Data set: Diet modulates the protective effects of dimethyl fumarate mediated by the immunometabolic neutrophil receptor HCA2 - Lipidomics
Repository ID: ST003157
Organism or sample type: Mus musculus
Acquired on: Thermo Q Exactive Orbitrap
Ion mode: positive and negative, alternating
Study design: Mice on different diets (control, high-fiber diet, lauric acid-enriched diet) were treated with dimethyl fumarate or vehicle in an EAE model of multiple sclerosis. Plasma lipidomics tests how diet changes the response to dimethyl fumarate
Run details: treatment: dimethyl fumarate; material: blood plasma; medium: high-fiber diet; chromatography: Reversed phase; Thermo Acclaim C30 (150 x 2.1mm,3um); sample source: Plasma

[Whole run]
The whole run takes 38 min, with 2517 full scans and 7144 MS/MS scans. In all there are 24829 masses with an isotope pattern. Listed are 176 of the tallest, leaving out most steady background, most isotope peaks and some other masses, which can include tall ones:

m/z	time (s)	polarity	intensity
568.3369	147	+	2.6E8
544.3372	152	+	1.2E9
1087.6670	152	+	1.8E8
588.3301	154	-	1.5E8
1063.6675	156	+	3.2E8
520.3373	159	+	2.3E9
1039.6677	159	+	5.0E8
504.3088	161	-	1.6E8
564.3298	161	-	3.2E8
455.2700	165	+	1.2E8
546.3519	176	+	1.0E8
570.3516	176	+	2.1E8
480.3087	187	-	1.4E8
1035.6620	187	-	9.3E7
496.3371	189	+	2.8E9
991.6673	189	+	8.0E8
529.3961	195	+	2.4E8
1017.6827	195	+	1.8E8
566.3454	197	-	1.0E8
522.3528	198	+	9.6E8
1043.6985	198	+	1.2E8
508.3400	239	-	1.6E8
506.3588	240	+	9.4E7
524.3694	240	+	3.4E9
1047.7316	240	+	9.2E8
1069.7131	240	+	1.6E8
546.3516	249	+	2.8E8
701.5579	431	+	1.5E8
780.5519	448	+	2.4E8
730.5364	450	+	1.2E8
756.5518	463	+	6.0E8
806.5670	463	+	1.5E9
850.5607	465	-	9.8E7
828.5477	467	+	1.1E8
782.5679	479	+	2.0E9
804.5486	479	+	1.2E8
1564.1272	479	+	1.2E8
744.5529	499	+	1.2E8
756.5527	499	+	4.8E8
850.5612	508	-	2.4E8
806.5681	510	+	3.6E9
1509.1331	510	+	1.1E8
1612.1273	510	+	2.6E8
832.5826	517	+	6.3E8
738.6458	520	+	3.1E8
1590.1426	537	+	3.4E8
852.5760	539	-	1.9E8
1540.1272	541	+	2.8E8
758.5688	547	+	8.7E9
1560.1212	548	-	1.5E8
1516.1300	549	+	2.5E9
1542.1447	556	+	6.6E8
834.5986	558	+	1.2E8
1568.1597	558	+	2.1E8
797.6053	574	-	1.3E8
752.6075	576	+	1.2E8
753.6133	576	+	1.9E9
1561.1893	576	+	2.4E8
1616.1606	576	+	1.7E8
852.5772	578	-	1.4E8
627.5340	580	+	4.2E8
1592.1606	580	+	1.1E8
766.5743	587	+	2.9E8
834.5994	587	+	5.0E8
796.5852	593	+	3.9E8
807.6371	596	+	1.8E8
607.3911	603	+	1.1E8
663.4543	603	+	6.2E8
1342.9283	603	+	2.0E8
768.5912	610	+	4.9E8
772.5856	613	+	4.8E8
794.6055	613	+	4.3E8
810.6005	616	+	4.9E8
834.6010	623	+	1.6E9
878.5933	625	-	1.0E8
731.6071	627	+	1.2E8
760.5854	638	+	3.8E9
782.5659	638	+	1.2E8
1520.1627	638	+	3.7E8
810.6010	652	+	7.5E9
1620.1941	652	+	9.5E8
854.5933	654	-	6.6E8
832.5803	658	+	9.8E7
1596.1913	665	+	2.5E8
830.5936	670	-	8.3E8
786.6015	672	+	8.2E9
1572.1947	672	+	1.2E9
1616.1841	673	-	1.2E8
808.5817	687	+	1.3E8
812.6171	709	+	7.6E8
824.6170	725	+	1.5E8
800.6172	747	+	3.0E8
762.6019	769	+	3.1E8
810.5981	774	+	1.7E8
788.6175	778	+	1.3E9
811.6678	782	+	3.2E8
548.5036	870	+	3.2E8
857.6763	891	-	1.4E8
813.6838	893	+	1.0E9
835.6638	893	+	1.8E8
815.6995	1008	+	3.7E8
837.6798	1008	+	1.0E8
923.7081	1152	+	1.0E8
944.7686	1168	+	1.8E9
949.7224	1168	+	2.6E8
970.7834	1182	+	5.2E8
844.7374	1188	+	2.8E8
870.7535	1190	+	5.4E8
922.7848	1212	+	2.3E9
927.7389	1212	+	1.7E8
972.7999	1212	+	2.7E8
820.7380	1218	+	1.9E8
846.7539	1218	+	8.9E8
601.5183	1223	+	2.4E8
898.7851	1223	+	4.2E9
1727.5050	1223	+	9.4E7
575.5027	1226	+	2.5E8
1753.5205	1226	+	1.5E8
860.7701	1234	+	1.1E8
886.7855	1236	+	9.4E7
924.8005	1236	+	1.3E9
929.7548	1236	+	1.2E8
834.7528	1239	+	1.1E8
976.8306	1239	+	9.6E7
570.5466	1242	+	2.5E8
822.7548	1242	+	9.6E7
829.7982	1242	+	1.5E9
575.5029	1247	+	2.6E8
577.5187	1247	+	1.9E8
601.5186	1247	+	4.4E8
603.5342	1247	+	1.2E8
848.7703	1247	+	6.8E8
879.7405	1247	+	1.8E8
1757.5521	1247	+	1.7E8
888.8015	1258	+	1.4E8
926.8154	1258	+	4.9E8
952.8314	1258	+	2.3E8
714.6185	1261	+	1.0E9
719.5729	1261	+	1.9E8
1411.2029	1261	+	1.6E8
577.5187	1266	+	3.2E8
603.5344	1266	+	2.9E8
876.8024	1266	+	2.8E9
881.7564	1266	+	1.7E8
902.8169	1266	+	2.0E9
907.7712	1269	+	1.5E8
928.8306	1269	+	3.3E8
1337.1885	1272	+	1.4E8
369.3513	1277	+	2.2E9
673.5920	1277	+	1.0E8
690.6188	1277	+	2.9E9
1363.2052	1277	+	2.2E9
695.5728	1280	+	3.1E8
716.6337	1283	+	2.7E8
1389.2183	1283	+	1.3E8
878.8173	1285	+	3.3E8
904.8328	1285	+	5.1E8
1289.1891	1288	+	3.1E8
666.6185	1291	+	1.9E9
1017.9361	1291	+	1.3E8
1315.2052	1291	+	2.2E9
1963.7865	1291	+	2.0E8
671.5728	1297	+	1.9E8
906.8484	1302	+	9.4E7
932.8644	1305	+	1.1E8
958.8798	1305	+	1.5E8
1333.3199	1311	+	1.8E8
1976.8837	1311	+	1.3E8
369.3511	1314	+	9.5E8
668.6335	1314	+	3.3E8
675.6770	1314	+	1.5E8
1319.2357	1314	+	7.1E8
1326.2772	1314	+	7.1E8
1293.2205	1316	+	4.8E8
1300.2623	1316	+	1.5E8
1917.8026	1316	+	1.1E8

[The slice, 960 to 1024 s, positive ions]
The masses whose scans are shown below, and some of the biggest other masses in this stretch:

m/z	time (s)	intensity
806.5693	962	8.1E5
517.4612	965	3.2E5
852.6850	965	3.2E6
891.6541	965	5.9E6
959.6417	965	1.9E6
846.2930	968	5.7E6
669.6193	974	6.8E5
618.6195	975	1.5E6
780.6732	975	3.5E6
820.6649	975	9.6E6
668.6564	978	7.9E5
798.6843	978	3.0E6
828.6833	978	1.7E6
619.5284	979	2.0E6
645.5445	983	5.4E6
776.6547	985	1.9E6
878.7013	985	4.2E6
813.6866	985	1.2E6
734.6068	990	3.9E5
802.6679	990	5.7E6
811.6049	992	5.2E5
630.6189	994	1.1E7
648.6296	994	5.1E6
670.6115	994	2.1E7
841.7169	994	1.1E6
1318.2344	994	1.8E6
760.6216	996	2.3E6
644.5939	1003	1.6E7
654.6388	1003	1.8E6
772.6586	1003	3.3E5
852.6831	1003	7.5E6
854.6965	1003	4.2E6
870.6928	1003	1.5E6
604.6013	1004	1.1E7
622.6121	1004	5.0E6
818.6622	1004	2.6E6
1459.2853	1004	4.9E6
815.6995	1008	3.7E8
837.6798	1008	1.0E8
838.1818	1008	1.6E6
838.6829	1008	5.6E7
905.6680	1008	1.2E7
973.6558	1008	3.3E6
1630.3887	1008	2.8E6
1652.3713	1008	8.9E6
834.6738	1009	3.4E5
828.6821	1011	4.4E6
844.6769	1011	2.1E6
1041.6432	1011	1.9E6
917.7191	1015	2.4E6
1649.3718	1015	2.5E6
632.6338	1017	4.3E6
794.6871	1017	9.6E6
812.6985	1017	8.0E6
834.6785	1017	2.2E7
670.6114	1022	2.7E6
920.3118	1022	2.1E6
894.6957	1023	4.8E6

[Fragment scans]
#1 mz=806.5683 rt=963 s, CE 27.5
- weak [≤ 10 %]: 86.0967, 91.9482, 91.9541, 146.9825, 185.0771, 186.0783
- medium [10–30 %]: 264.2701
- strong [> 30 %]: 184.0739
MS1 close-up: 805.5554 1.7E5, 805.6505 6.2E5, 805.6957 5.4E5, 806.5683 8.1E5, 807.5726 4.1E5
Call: Likely formula C46H80NO8P ([M+H]+, ion C46H81NO8P+).
Peak assignments:
86.0967 = C5H12N+
184.0739 = C5H15NO4P+
264.2701 = C18H34N+

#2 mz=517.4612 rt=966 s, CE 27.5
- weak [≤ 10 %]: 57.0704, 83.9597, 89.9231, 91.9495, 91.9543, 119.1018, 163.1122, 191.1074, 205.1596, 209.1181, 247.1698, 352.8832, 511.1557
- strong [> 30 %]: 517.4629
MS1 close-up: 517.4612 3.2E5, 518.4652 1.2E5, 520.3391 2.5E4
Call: Ion formula probably C34H61O3+.
Peak assignments:
57.0704 = C4H9+
163.1122 = C11H15O+
191.1074 = C12H15O2+
205.1596 = C14H21O+
209.1181 = C12H17O3+
247.1698 = C16H23O2+
517.4629 = precursor
Structure candidates for C34H60O3 [M+H]+, most likely first:
CCCCCCCCCCCCCCCCCCOC(=O)CCc1cc(C(C)C)c(O)c(C(C)(C)C)c1 0.13
octadecyl 2-(3,5-ditert-butyl-4-hydroxyphenyl)acetate, CCCCCCCCCCCCCCCCCCOC(=O)Cc1cc(C(C)(C)C)c(O)c(C(C)(C)C)c1 0.04
CCCCCCCCCCCCCCCCCCC(Cc1cc(C(C)C)c(O)c(C(C)(C)C)c1)C(=O)O 0.03
something else 0.80

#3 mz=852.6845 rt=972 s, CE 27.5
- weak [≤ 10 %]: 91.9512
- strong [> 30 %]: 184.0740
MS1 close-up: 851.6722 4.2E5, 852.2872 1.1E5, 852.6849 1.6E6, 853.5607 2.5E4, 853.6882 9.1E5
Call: Lipid: PC O-42:4 (C50H94NO7P, [M+H]+).
Peak assignments:
184.0740 = C5H15NO4P+

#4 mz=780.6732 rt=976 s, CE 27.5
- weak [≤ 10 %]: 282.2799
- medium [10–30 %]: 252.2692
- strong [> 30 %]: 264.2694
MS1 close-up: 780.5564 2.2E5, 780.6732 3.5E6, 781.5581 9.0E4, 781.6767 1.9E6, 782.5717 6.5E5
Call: Likely formula C47H91NO8 ([M+H-H2O]+, ion C47H90NO7+). Class: Sphingolipids.
Peak assignments:
252.2692 = C17H34N+
264.2694 = C18H34N+
282.2799 = C18H36NO+

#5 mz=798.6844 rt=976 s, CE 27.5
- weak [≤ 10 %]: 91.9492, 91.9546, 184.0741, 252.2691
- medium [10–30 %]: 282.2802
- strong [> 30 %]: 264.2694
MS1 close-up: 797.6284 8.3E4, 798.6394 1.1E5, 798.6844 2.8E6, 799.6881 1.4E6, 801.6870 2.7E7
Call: Lipid: HexCer 18:1;O2/23:0 (C47H91NO8, [M+H]+).
Peak assignments:
252.2691 = C17H34N+
264.2694 = C18H34N+
282.2802 = C18H36NO+

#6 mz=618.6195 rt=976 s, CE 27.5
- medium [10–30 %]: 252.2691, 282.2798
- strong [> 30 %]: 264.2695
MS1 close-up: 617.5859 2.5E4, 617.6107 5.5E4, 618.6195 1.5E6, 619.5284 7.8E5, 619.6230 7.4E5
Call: Level 3: Cer 18:1;O2/23:0 | C41H81NO3 | [M+H-H2O]+. Double-bond positions are not determined.
Peak assignments:
252.2691 = C17H34N+
264.2695 = C18H34N+
282.2798 = C18H36NO+

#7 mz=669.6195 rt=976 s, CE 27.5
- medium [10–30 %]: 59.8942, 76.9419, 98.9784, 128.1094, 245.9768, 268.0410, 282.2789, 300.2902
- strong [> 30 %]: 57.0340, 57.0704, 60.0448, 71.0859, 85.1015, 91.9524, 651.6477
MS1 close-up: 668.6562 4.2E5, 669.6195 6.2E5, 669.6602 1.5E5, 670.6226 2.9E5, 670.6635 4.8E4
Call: Low-mass fragments fit 85.1015 C6H13+, 71.0859 C5H11+, 60.0448 C2H6NO+, 57.0704 C4H9+, 57.0340 C3H5O+. Tentative formulas, best first: C40H81N2O5+, score 0.10.

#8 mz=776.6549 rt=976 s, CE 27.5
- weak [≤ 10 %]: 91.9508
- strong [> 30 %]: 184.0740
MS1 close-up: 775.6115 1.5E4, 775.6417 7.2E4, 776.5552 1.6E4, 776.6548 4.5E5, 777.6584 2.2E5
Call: Level 3: PC O-36:0 | C44H90NO7P | [M+H]+.
Peak assignments:
184.0740 = C5H15NO4P+

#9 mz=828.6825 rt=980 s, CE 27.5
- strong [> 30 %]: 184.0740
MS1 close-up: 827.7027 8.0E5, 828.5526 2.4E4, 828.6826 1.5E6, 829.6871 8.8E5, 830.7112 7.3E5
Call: Lipid: PC O-40:2 (C48H94NO7P, [M+H]+).
Peak assignments:
184.0740 = C5H15NO4P+

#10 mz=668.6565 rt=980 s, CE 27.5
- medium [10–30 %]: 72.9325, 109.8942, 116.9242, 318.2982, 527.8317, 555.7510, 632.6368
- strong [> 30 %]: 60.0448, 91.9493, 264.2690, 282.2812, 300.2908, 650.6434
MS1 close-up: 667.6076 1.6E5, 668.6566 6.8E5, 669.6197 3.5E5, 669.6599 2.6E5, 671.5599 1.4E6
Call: Likely formula C42H85NO4 ([M+H]+, ion C42H86NO4+).
Peak assignments:
60.0448 = C2H6NO+
264.2690 = C18H34N+
282.2812 = C18H36NO+
300.2908 = C18H38NO2+
632.6368 = C42H82NO2+ loss of 2 H2O
650.6434 = C42H84NO3+ loss of H2O

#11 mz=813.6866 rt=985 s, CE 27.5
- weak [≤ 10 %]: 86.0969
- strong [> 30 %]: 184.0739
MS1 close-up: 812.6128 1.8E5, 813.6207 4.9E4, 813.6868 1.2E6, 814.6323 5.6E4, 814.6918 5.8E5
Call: Lipid: SM 42:2;O2 (C47H93N2O6P, [M+H]+).
Peak assignments:
86.0969 = C5H12N+
184.0739 = C5H15NO4P+

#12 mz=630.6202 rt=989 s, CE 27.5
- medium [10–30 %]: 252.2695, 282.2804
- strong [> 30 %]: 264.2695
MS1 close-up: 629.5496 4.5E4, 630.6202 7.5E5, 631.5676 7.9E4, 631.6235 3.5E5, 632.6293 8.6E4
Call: Lipid: Cer 18:1;O2/24:1 (C42H81NO3, [M+H-H2O]+).
Peak assignments:
252.2695 = C17H34N+
264.2695 = C18H34N+
282.2804 = C18H36NO+

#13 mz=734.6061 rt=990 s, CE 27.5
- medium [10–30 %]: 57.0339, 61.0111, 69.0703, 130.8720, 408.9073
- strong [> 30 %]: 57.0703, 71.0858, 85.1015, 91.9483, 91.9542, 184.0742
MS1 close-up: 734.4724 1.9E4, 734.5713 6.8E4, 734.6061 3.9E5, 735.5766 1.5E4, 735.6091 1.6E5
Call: Level 3: PC O-33:0 | C41H84NO7P | [M+H]+.
Peak assignments:
57.0339 = C3H5O+
57.0703 = C4H9+
69.0703 = C5H9+
71.0858 = C5H11+
85.1015 = C6H13+
184.0742 = C5H15NO4P+

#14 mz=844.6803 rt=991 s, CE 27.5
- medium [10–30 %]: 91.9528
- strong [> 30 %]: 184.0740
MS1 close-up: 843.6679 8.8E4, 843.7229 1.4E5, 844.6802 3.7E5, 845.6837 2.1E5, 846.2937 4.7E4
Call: Level 3: PC 40:1 | C48H94NO8P | [M+H]+.
Peak assignments:
184.0740 = C5H15NO4P+

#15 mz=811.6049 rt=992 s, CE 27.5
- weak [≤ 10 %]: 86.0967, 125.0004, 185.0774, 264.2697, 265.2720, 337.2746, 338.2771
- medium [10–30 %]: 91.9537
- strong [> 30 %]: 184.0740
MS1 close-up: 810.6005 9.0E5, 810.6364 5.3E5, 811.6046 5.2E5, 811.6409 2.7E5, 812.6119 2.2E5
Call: Probably PC 38:4, C46H84NO8P, as [M+H]+. The selected precursor is its M+1 isotope peak.

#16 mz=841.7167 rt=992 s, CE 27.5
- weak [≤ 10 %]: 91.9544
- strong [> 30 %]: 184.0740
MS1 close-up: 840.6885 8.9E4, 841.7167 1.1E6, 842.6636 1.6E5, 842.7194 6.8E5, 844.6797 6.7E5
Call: Fragments are those of a sphingomyelin. Mass fits SM 44:2;O2, C49H97N2O6P, as [M+H]+.
Peak assignments:
184.0740 = C5H15NO4P+

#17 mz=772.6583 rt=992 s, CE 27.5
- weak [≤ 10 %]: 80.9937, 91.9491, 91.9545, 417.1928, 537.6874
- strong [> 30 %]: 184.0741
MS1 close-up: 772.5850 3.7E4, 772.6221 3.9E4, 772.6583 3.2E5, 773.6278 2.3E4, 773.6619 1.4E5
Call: Tentatively the lipid PE O-40:0 (C45H92NO7P, [M+H-H2O]+).
Peak assignments:
184.0741 = C5H15NO4P+

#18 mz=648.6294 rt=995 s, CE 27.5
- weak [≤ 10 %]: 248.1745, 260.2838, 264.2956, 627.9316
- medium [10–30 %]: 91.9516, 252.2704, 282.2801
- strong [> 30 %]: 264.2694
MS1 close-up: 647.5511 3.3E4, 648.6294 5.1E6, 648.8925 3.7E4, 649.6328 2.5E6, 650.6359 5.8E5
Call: [M+H]+ of Cer 18:1;O2/24:1, C42H81NO3 (rule-based lipid annotation).
Peak assignments:
252.2704 = C17H34N+
264.2694 = C18H34N+
282.2801 = C18H36NO+

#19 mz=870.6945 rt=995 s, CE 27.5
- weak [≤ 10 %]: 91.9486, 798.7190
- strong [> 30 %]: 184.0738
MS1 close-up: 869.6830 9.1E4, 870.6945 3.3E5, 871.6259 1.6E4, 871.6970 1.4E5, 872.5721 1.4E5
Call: Likely formula C50H96NO8P ([M+H]+, ion C50H97NO8P+). Class: Glycerophospholipids.
Peak assignments:
184.0738 = C5H15NO4P+

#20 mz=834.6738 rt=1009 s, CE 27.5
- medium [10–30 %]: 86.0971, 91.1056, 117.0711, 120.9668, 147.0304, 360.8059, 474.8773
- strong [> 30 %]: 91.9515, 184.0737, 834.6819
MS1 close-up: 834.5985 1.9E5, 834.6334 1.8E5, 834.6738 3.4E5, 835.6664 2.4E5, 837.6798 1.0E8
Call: Low-mass fragments fit 117.0711 C9H9+, 86.0971 C5H12N+. The spectrum may be mixed.

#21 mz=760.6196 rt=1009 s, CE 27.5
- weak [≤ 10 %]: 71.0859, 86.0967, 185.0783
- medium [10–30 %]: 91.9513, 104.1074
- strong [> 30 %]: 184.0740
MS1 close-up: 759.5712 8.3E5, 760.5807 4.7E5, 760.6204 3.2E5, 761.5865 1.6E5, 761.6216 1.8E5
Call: Probably PC O-35:1, C43H86NO7P, as [M+H]+. A better scan would help confirm this. The spectrum may be mixed.
Peak assignments:
71.0859 = C5H11+
86.0967 = C5H12N+
104.1074 = C5H14NO+
184.0740 = C5H15NO4P+

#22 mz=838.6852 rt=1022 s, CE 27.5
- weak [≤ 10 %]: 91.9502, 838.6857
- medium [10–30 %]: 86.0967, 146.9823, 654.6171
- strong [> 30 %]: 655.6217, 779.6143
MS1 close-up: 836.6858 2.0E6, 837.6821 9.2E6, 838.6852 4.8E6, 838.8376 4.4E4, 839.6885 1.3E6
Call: The ion is C47H95N2NaO6P+. The selected precursor is its M+1 isotope peak.

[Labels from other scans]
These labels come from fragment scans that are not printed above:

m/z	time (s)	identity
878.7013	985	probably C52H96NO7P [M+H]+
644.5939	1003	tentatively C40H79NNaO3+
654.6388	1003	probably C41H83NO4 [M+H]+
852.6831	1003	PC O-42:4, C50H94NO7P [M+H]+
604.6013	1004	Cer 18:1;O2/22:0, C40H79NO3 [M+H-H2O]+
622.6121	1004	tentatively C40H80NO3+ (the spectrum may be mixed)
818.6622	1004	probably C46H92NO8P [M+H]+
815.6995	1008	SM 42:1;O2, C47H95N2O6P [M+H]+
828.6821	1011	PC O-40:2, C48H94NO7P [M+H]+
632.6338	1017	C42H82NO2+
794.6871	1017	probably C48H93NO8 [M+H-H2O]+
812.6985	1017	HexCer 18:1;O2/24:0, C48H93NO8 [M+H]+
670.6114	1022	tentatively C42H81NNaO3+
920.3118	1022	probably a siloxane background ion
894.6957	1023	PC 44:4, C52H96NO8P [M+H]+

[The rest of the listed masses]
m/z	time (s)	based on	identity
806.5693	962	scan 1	probably C46H80NO8P [M+H]+
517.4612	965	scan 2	tentatively C34H61O3+
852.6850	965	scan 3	PC O-42:4, C50H94NO7P [M+H]+
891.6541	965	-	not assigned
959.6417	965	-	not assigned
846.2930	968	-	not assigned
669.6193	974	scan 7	not assigned
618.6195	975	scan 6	Cer 18:1;O2/23:0, C41H81NO3 [M+H-H2O]+
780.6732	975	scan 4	probably C47H91NO8 [M+H-H2O]+
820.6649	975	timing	probably [M+Na]+ of the molecule that gives 798.6843 (HexCer 18:1;O2/23:0)
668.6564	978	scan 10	probably C42H85NO4 [M+H]+
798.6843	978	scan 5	HexCer 18:1;O2/23:0, C47H91NO8 [M+H]+
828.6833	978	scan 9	PC O-40:2, C48H94NO7P [M+H]+
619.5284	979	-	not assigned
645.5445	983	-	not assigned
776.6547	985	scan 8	PC O-36:0, C44H90NO7P [M+H]+
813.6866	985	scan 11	SM 42:2;O2, C47H93N2O6P [M+H]+
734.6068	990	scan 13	PC O-33:0, C41H84NO7P [M+H]+
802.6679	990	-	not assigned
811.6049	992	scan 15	perhaps an isotope peak of C46H85NO8P+
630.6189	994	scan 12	Cer 18:1;O2/24:1, C42H81NO3 [M+H-H2O]+
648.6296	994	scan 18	Cer 18:1;O2/24:1, C42H81NO3 [M+H]+
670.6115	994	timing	probably [M+Na]+ of the molecule that gives 648.6296 (Cer 18:1;O2/24:1)
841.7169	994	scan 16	SM 44:2;O2, C49H97N2O6P [M+H]+
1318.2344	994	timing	probably [2M+Na]+ of the molecule that gives 648.6296 (Cer 18:1;O2/24:1)
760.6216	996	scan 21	likely PC O-35:1, C43H86NO7P [M+H]+ (the spectrum may be mixed)
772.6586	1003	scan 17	tentatively PE O-40:0, C45H92NO7P [M+H-H2O]+
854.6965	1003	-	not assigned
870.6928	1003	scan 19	probably C50H96NO8P [M+H]+
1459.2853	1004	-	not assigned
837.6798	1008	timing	probably [M+Na]+ of the molecule that gives 815.6995 (SM 42:1;O2)
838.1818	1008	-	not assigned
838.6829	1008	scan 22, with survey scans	probably an isotope peak of 837.6798
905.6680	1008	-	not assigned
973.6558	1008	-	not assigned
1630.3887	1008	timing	probably [2M+H]+ of the molecule that gives 815.6995 (SM 42:1;O2)
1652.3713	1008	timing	probably [2M+Na]+ of the molecule that gives 815.6995 (SM 42:1;O2)
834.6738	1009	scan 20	not assigned
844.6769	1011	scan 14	PC 40:1, C48H94NO8P [M+H]+
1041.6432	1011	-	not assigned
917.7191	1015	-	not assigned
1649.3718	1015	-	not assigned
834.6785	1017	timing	probably [M+Na]+ of the molecule that gives 812.6985 (HexCer 18:1;O2/24:0)

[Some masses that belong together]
- At 978 s, 2 masses probably come from one molecule, HexCer 18:1;O2/23:0 (C47H91NO8): 798.6843 [M+H]+ and 820.6649 [M+Na]+.
- At 994 s, 3 masses probably come from one molecule, Cer 18:1;O2/24:1 (C42H81NO3): 648.6296 [M+H]+, 670.6115 [M+Na]+ and 1318.2344 [2M+Na]+.
- At 1008 s, 4 masses probably come from one molecule, SM 42:1;O2 (C47H95N2O6P): 815.6995 [M+H]+, 837.6798 [M+Na]+, 1630.3887 [2M+H]+ and 1652.3713 [2M+Na]+.
- At 1017 s, 2 masses probably come from one molecule, HexCer 18:1;O2/24:0 (C48H93NO8): 812.6985 [M+H]+ and 834.6785 [M+Na]+.